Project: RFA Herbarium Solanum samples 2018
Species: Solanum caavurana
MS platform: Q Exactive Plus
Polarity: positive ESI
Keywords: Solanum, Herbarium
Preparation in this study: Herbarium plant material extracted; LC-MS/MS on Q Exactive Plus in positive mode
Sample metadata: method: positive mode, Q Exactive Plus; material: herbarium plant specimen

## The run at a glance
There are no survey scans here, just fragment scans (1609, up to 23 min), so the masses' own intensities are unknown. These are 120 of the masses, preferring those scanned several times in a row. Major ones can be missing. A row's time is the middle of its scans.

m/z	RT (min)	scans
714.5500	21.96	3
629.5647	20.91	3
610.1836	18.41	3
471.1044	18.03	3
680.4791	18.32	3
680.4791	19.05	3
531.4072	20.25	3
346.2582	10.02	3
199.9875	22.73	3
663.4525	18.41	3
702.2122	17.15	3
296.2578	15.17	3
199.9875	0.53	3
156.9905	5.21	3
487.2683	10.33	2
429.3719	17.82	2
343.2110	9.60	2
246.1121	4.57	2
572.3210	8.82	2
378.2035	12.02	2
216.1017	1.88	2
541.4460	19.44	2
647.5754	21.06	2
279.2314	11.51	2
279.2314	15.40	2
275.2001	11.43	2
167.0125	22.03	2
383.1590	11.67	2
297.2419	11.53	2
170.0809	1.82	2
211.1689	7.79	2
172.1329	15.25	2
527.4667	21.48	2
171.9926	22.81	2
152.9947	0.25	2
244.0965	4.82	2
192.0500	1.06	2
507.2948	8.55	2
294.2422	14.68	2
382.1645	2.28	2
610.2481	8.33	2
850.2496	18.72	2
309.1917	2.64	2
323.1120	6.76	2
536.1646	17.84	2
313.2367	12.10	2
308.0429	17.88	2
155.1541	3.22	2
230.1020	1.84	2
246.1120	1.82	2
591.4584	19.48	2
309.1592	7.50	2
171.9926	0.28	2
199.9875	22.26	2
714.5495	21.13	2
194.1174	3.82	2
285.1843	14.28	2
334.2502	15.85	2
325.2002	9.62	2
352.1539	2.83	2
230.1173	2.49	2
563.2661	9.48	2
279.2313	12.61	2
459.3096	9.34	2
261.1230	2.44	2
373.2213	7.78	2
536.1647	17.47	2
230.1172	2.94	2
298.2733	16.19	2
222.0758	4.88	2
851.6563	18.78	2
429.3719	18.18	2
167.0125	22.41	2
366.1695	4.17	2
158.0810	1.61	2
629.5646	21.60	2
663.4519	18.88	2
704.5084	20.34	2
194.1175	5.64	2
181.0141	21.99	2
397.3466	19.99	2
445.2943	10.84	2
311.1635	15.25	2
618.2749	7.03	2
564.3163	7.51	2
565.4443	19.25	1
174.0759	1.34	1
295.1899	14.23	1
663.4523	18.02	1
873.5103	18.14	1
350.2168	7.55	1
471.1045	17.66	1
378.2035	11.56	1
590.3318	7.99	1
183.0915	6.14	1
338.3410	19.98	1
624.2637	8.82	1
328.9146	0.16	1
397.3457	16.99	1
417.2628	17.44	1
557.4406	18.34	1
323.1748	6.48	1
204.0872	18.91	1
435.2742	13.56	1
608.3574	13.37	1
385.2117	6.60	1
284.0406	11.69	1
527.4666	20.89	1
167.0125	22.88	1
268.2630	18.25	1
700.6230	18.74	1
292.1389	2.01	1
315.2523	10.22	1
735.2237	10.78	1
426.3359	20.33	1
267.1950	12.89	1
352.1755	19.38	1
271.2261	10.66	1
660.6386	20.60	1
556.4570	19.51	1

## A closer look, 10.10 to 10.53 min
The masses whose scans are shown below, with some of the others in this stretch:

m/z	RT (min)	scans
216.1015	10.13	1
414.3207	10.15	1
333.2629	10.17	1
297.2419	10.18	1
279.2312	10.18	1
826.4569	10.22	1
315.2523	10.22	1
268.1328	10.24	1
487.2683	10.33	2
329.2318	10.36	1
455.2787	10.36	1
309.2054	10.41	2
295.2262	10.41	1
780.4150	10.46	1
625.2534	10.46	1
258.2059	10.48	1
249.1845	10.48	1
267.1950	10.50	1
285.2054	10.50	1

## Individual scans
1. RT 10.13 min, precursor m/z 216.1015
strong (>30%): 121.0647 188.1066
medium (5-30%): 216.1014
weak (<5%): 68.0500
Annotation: Ion C13H14NO2+, likely [M+H]+ of C13H13NO2; structure open.
Assigned peaks: 121.0647: C8H9O+ (loss of C5H5NO) | 188.1066: C12H14NO+ (loss of CO) | 216.1014: precursor
Chance of each structure for C13H13NO2 [M+H]+: O=Cc1cccn1CCc1ccc(O)cc1 (in silico): 0.21 | something else: 0.79

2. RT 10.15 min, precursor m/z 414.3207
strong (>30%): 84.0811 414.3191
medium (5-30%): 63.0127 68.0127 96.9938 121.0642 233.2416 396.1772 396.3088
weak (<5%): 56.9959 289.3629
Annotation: Best ion formula, uncertain: C23H44NO5+.
Assigned peaks: 68.0127: C3H2NO+ | 84.0811: C5H10N+ | 121.0642: C8H9O+ | 414.3191: precursor

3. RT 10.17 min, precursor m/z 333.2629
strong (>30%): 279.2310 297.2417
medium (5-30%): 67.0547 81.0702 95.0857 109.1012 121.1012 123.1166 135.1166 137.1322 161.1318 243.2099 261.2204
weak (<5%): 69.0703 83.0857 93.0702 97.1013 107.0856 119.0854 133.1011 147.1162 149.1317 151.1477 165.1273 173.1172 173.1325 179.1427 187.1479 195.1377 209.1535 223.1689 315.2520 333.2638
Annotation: Ion C18H37O5+, likely [M+H]+ of C18H36O5; structure open. Likely class: Fatty Acyls.
Assigned peaks: 67.0547: C5H7+ | 81.0702: C6H9+ | 95.0857: C7H11+ | 109.1012: C8H13+ | 121.1012: C9H13+ | 123.1166: C9H15+ | 135.1166: C10H15+ | 137.1322: C10H17+ | 147.1162: C11H15+ | 161.1318: C12H17+ | 243.2099: C18H27+ | 261.2204: C18H29O+ | 279.2310: C18H31O2+ (loss of 3 H2O) | 297.2417: C18H33O3+ (loss of 2 H2O) | 333.2638: precursor

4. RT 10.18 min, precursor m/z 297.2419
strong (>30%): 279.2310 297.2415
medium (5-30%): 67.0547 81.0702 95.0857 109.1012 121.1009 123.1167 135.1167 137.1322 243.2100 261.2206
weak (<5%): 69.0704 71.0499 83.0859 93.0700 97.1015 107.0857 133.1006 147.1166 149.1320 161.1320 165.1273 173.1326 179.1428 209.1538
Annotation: Elutes with scan 3, and together they fit one molecule, C18H36O5, as [M+H]+ there and [M+H-2H2O]+ here. That would make the ion C18H33O3+.
Assigned peaks: 67.0547: C5H7+ | 69.0704: C5H9+ | 81.0702: C6H9+ | 95.0857: C7H11+ | 109.1012: C8H13+ (loss of C10H20O3) | 121.1009: C9H13+ (loss of C9H20O3) | 123.1167: C9H15+ (loss of C9H18O3) | 135.1167: C10H15+ (loss of C8H18O3) | 137.1322: C10H17+ (loss of C8H16O3) | 243.2100: C18H27+ (loss of 3 H2O) | 261.2206: C18H29O+ (loss of 2 H2O) | 279.2310: C18H31O2+ (loss of H2O) | 297.2415: precursor

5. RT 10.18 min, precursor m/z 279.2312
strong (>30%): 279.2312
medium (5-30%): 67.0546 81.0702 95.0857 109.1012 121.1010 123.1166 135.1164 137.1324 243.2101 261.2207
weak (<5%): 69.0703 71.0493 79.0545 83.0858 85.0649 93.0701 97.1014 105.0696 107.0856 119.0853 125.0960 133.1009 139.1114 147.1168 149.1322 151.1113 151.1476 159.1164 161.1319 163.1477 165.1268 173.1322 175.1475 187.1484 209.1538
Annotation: Composition C18H31O2+; not identified further.
Assigned peaks: 67.0546: C5H7+ | 69.0703: C5H9+ | 71.0493: C4H7O+ | 79.0545: C6H7+ | 81.0702: C6H9+ (loss of C12H22O2) | 83.0858: C6H11+ (loss of C12H20O2) | 85.0649: C5H9O+ (loss of C13H22O) | 93.0701: C7H9+ (loss of C11H22O2) | 95.0857: C7H11+ (loss of C11H20O2) | 97.1014: C7H13+ (loss of C11H18O2) | 105.0696: C8H9+ (loss of C10H22O2) | 107.0856: C8H11+ (loss of C10H20O2) | 109.1012: C8H13+ (loss of C10H18O2) | 119.0853: C9H11+ (loss of C9H20O2) | 121.1010: C9H13+ (loss of C9H18O2) | 123.1166: C9H15+ (loss of C9H16O2) | 125.0960: C8H13O+ (loss of C10H18O) | 133.1009: C10H13+ (loss of C8H18O2) | 135.1164: C10H15+ (loss of C8H16O2) | 137.1324: C10H17+ (loss of C8H14O2) | 139.1114: C9H15O+ (loss of C9H16O) | 147.1168: C11H15+ (loss of C7H16O2) | 149.1322: C11H17+ (loss of C7H14O2) | 151.1113: C10H15O+ (loss of C8H16O) | 151.1476: C11H19+ (loss of C7H12O2) | 161.1319: C12H17+ (loss of C6H14O2) | 163.1477: C12H19+ (loss of C6H12O2) | 165.1268: C11H17O+ (loss of C7H14O) | 175.1475: C13H19+ (loss of C5H12O2) | 209.1538: C13H21O2+ (loss of C5H10) | 243.2101: C18H27+ (loss of 2 H2O) | 261.2207: C18H29O+ (loss of H2O) | 279.2312: precursor

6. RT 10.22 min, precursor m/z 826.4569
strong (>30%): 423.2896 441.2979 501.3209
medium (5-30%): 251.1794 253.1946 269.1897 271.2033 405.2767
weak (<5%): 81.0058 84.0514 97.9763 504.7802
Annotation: Best ion formula, uncertain: C42H68NO15+.

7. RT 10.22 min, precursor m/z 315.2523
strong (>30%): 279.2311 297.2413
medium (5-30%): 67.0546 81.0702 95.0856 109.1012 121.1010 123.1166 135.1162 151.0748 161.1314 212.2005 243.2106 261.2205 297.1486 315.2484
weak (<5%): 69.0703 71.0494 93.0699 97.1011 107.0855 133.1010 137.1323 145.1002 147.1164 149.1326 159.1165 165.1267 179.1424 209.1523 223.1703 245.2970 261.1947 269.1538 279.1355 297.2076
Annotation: Comes out with scan 3, and the two masses fit one molecule, C18H36O5, as [M+H]+ there and [M+H-H2O]+ here. The ion is then C18H35O4+.
Assigned peaks: 67.0546: C5H7+ | 81.0702: C6H9+ | 95.0856: C7H11+ | 97.1011: C7H13+ | 109.1012: C8H13+ | 121.1010: C9H13+ | 123.1166: C9H15+ (loss of C9H20O4) | 135.1162: C10H15+ | 137.1323: C10H17+ (loss of C8H18O4) | 151.0748: C9H11O2+ | 159.1165: C12H15+ | 161.1314: C12H17+ | 243.2106: C18H27+ | 261.2205: C18H29O+ (loss of 3 H2O) | 279.2311: C18H31O2+ (loss of 2 H2O) | 297.2413: C18H33O3+ (loss of H2O)

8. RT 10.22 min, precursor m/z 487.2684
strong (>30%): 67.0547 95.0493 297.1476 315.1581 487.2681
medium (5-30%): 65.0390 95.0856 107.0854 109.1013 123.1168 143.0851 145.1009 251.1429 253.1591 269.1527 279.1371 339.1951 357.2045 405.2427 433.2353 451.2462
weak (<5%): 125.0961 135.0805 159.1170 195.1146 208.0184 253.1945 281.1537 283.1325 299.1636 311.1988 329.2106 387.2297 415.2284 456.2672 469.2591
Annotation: Level 3: related to the [M+H]+ ion of Dihydrowithaferin A, CC1=C(CO)C(=O)OC(C(C)C2CCC3C4CC5OC56C(O)CCC(=O)C6(C)C4CCC23C)C1, with +O -H2 (+13.9793 Da). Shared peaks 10, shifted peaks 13. Formula C28H38O7, [M+H]+. Probably CH2 oxidized to a carbonyl; the site is not known. The scaffold is a hypothesis.
Assigned peaks: 65.0390: C5H5+ | 67.0547: C5H7+ | 95.0493: C6H7O+ | 95.0856: C7H11+ | 107.0854: C8H11+ | 109.1013: C8H13+ | 143.0851: C11H11+ | 145.1009: C11H13+ | 159.1170: C12H15+ | 251.1429: C18H19O+ | 269.1527: C18H21O2+ | 279.1371: C19H19O2+ | 281.1537: C19H21O2+ | 297.1476: C19H21O3+ (loss of C9H18O4) | 299.1636: C19H23O3+ (loss of C9H16O4) | 315.1581: C19H23O4+ (loss of C9H16O3) | 339.1951: C22H27O3+ (loss of C6H12O4) | 451.2462: C28H35O5+ (loss of 2 H2O) | 487.2681: precursor

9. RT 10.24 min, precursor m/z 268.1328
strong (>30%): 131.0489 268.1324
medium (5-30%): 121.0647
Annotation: Composition C17H18NO2+; not identified further. Likely class: Cinnamic acids and derivatives.
Assigned peaks: 121.0647: C8H9O+ (loss of C9H9NO) | 131.0489: C9H7O+ (loss of C8H11NO) | 268.1324: precursor

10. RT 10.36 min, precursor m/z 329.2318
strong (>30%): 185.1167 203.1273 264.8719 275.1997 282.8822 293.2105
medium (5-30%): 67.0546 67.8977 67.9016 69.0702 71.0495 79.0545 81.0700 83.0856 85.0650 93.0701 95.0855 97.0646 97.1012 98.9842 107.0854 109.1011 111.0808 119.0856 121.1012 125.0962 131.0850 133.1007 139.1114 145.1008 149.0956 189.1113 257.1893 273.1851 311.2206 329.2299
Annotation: Composition C18H33O5+; not identified further.
Assigned peaks: 67.0546: C5H7+ | 69.0702: C5H9+ | 71.0495: C4H7O+ | 79.0545: C6H7+ | 81.0700: C6H9+ | 83.0856: C6H11+ | 85.0650: C5H9O+ | 93.0701: C7H9+ | 95.0855: C7H11+ | 97.0646: C6H9O+ | 97.1012: C7H13+ | 107.0854: C8H11+ | 109.1011: C8H13+ | 111.0808: C7H11O+ | 119.0856: C9H11+ | 121.1012: C9H13+ | 125.0962: C8H13O+ | 131.0850: C10H11+ | 133.1007: C10H13+ | 139.1114: C9H15O+ (loss of C9H18O4) | 145.1008: C11H13+ | 149.0956: C10H13O+ | 185.1167: C10H17O3+ (loss of C8H16O2) | 189.1113: C9H17O4+ (loss of C9H16O) | 203.1273: C10H19O4+ (loss of C8H14O) | 257.1893: C18H25O+ | 275.1997: C18H27O2+ (loss of 3 H2O) | 293.2105: C18H29O3+ (loss of 2 H2O) | 311.2206: C18H31O4+ (loss of H2O) | 329.2299: precursor

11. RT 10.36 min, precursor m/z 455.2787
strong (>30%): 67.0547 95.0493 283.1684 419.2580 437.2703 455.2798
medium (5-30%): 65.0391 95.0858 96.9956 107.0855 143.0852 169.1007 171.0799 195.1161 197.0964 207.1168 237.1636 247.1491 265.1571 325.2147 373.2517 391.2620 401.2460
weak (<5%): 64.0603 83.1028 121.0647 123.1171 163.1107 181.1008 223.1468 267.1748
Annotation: Ion C28H39O5+, likely [M+H]+ of C28H38O5; structure open. Likely class: Steroids and steroid derivatives.
Assigned peaks: 65.0391: C5H5+ | 67.0547: C5H7+ | 95.0493: C6H7O+ | 95.0858: C7H11+ | 107.0855: C8H11+ | 121.0647: C8H9O+ | 123.1171: C9H15+ | 143.0852: C11H11+ | 163.1107: C11H15O+ | 169.1007: C13H13+ | 171.0799: C12H11O+ | 181.1008: C14H13+ | 195.1161: C15H15+ | 197.0964: C14H13O+ | 207.1168: C16H15+ | 237.1636: C18H21+ | 267.1748: C19H23O+ (loss of C9H16O4) | 283.1684: C19H23O2+ (loss of C9H16O3) | 373.2517: C27H33O+ | 391.2620: C27H35O2+ (loss of CH2O2 + H2O) | 401.2460: C28H33O2+ (loss of 3 H2O) | 419.2580: C28H35O3+ (loss of 2 H2O) | 455.2798: precursor

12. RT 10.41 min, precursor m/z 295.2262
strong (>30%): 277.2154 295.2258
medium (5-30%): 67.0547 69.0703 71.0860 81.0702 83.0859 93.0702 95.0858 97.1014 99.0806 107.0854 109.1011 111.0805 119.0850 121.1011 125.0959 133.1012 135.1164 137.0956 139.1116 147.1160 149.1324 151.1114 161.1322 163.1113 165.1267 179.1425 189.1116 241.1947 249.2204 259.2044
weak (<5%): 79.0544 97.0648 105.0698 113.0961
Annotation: Composition C18H31O3+; not identified further.
Assigned peaks: 67.0547: C5H7+ | 69.0703: C5H9+ | 71.0860: C5H11+ | 79.0544: C6H7+ | 81.0702: C6H9+ | 83.0859: C6H11+ | 93.0702: C7H9+ | 95.0858: C7H11+ | 97.1014: C7H13+ (loss of C11H18O3) | 99.0806: C6H11O+ (loss of C12H20O2) | 107.0854: C8H11+ (loss of C10H20O3) | 109.1011: C8H13+ (loss of C10H18O3) | 111.0805: C7H11O+ (loss of C11H20O2) | 113.0961: C7H13O+ (loss of C11H18O2) | 119.0850: C9H11+ (loss of C9H20O3) | 121.1011: C9H13+ (loss of C9H18O3) | 125.0959: C8H13O+ (loss of C10H18O2) | 133.1012: C10H13+ (loss of C8H18O3) | 135.1164: C10H15+ (loss of C8H16O3) | 137.0956: C9H13O+ (loss of C9H18O2) | 139.1116: C9H15O+ (loss of C9H16O2) | 147.1160: C11H15+ (loss of C7H16O3) | 149.1324: C11H17+ (loss of C7H14O3) | 151.1114: C10H15O+ (loss of C8H16O2) | 161.1322: C12H17+ (loss of C6H14O3) | 163.1113: C11H15O+ (loss of C7H16O2) | 165.1267: C11H17O+ (loss of C7H14O2) | 179.1425: C12H19O+ (loss of C6H12O2) | 241.1947: C18H25+ (loss of 3 H2O) | 249.2204: C17H29O+ (loss of CH2O2) | 259.2044: C18H27O+ (loss of 2 H2O) | 277.2154: C18H29O2+ (loss of H2O) | 295.2258: precursor

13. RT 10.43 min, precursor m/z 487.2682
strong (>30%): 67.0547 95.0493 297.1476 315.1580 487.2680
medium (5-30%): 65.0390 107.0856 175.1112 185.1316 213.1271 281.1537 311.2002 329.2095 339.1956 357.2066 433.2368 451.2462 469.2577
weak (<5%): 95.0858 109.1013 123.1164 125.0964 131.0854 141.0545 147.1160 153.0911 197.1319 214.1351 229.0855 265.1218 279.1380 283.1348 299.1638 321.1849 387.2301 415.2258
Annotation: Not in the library, but it fragments like Dihydrowithaferin A (CC1=C(CO)C(=O)OC(C(C)C2CCC3C4CC5OC56C(O)CCC(=O)C6(C)C4CCC23C)C1) offset by +13.9793 = +O -H2. 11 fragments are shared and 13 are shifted. That gives C28H38O7 ([M+H]+). The scaffold is a hypothesis.
Assigned peaks: 65.0390: C5H5+ | 67.0547: C5H7+ | 95.0493: C6H7O+ | 95.0858: C7H11+ | 107.0856: C8H11+ | 109.1013: C8H13+ | 131.0854: C10H11+ | 141.0545: C7H9O3+ | 147.1160: C11H15+ | 175.1112: C12H15O+ | 197.1319: C15H17+ | 279.1380: C19H19O2+ | 281.1537: C19H21O2+ | 297.1476: C19H21O3+ (loss of C9H18O4) | 299.1638: C19H23O3+ (loss of C9H16O4) | 311.2002: C21H27O2+ (loss of C7H12O5) | 315.1580: C19H23O4+ (loss of C9H16O3) | 321.1849: C22H25O2+ (loss of C6H14O5) | 339.1956: C22H27O3+ (loss of C6H12O4) | 357.2066: C22H29O4+ (loss of C6H10O3) | 415.2258: C28H31O3+ | 433.2368: C28H33O4+ (loss of 3 H2O) | 451.2462: C28H35O5+ (loss of 2 H2O) | 487.2680: precursor

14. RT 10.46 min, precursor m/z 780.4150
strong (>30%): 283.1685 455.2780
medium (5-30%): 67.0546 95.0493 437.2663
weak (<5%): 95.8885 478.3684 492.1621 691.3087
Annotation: Small ions: 95.0493 C6H7O+, 67.0546 C5H7+.

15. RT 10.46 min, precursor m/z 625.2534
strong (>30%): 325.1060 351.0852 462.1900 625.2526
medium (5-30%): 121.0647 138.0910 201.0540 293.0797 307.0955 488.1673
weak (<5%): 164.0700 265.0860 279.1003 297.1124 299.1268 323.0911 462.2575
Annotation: C36H36N2O8, [M+H]+: Grossamide or its isomer or an isomer (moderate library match). COc1cc(C2Oc3c(OC)cc(C=CC(=O)NCCc4ccc(O)cc4)cc3C2C(=O)NCCc2ccc(O)cc2)ccc1O. Belongs to Phenylpropanoids and polyketides / 2-arylbenzofuran flavonoids.
Assigned peaks: 121.0647: C8H9O+ | 201.0540: C12H9O3+ | 265.0860: C17H13O3+ | 297.1124: C18H17O4+ | 299.1268: C18H19O4+ | 307.0955: C19H15O4+ | 325.1060: C19H17O5+ | 351.0852: C20H15O6+ | 462.1900: C27H28NO6+ (loss of C9H9NO2) | 625.2526: precursor

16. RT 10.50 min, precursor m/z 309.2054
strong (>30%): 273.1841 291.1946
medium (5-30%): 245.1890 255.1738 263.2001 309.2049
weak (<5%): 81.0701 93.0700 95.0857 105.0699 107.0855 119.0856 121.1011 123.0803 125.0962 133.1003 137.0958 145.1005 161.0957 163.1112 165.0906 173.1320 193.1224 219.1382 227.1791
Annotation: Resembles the [M+H-H2O]+ spectrum of Dehydrocholic acid (CC(CCC(=O)O)C1CCC2C3C(=O)CC4CC(=O)CCC4(C)C3CC(=O)C12C, m/z 385.2373); the precursor differs by -C6H4. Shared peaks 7, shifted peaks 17. That gives C18H29O4+. The link is tentative.
Assigned peaks: 81.0701: C6H9+ | 93.0700: C7H9+ | 95.0857: C7H11+ | 105.0699: C8H9+ | 107.0855: C8H11+ | 119.0856: C9H11+ (loss of C9H18O4) | 121.1011: C9H13+ (loss of C9H16O4) | 133.1003: C10H13+ (loss of C8H16O4) | 137.0958: C9H13O+ (loss of C9H16O3) | 145.1005: C11H13+ (loss of C7H16O4) | 163.1112: C11H15O+ (loss of C7H14O3) | 165.0906: C10H13O2+ (loss of C8H16O2) | 173.1320: C13H17+ (loss of C5H12O4) | 227.1791: C17H23+ | 245.1890: C17H25O+ (loss of CH2O2 + H2O) | 255.1738: C18H23O+ (loss of 3 H2O) | 263.2001: C17H27O2+ (loss of CH2O2) | 273.1841: C18H25O2+ (loss of 2 H2O) | 291.1946: C18H27O3+ (loss of H2O) | 309.2049: precursor

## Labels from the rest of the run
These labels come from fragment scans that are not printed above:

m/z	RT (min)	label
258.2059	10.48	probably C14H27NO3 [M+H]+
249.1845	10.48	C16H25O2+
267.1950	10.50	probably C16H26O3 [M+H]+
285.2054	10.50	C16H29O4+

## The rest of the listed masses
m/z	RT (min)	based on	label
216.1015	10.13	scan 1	probably C13H13NO2 [M+H]+
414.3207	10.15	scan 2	tentatively C23H44NO5+
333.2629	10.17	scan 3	probably C18H36O5 [M+H]+
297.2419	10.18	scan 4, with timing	probably [M+H-2H2O]+ of the molecule that gives 333.2629 (C18H36O5)
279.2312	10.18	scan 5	C18H31O2+
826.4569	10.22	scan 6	tentatively C42H68NO15+
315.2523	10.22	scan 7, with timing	probably [M+H-H2O]+ of the molecule that gives 333.2629 (C18H36O5)
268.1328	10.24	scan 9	C17H18NO2+
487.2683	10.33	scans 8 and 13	probably C28H38O7 [M+H]+
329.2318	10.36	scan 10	C18H33O5+
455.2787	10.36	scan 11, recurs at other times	probably C28H38O5 [M+H]+ (perhaps background, or a peak's tail)
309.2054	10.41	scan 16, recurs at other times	C18H29O4+ (perhaps background, or a peak's tail)
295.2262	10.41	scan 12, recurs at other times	C18H31O3+ (perhaps background, or a peak's tail)
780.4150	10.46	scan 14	unknown
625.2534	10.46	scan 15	tentatively Grossamide or its isomer, C36H36N2O8 [M+H]+

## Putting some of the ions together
- At 10.17 min, 3 masses probably come from one molecule, C18H36O5: 333.2629 [M+H]+, 315.2523 [M+H-H2O]+ and 297.2419 [M+H-2H2O]+.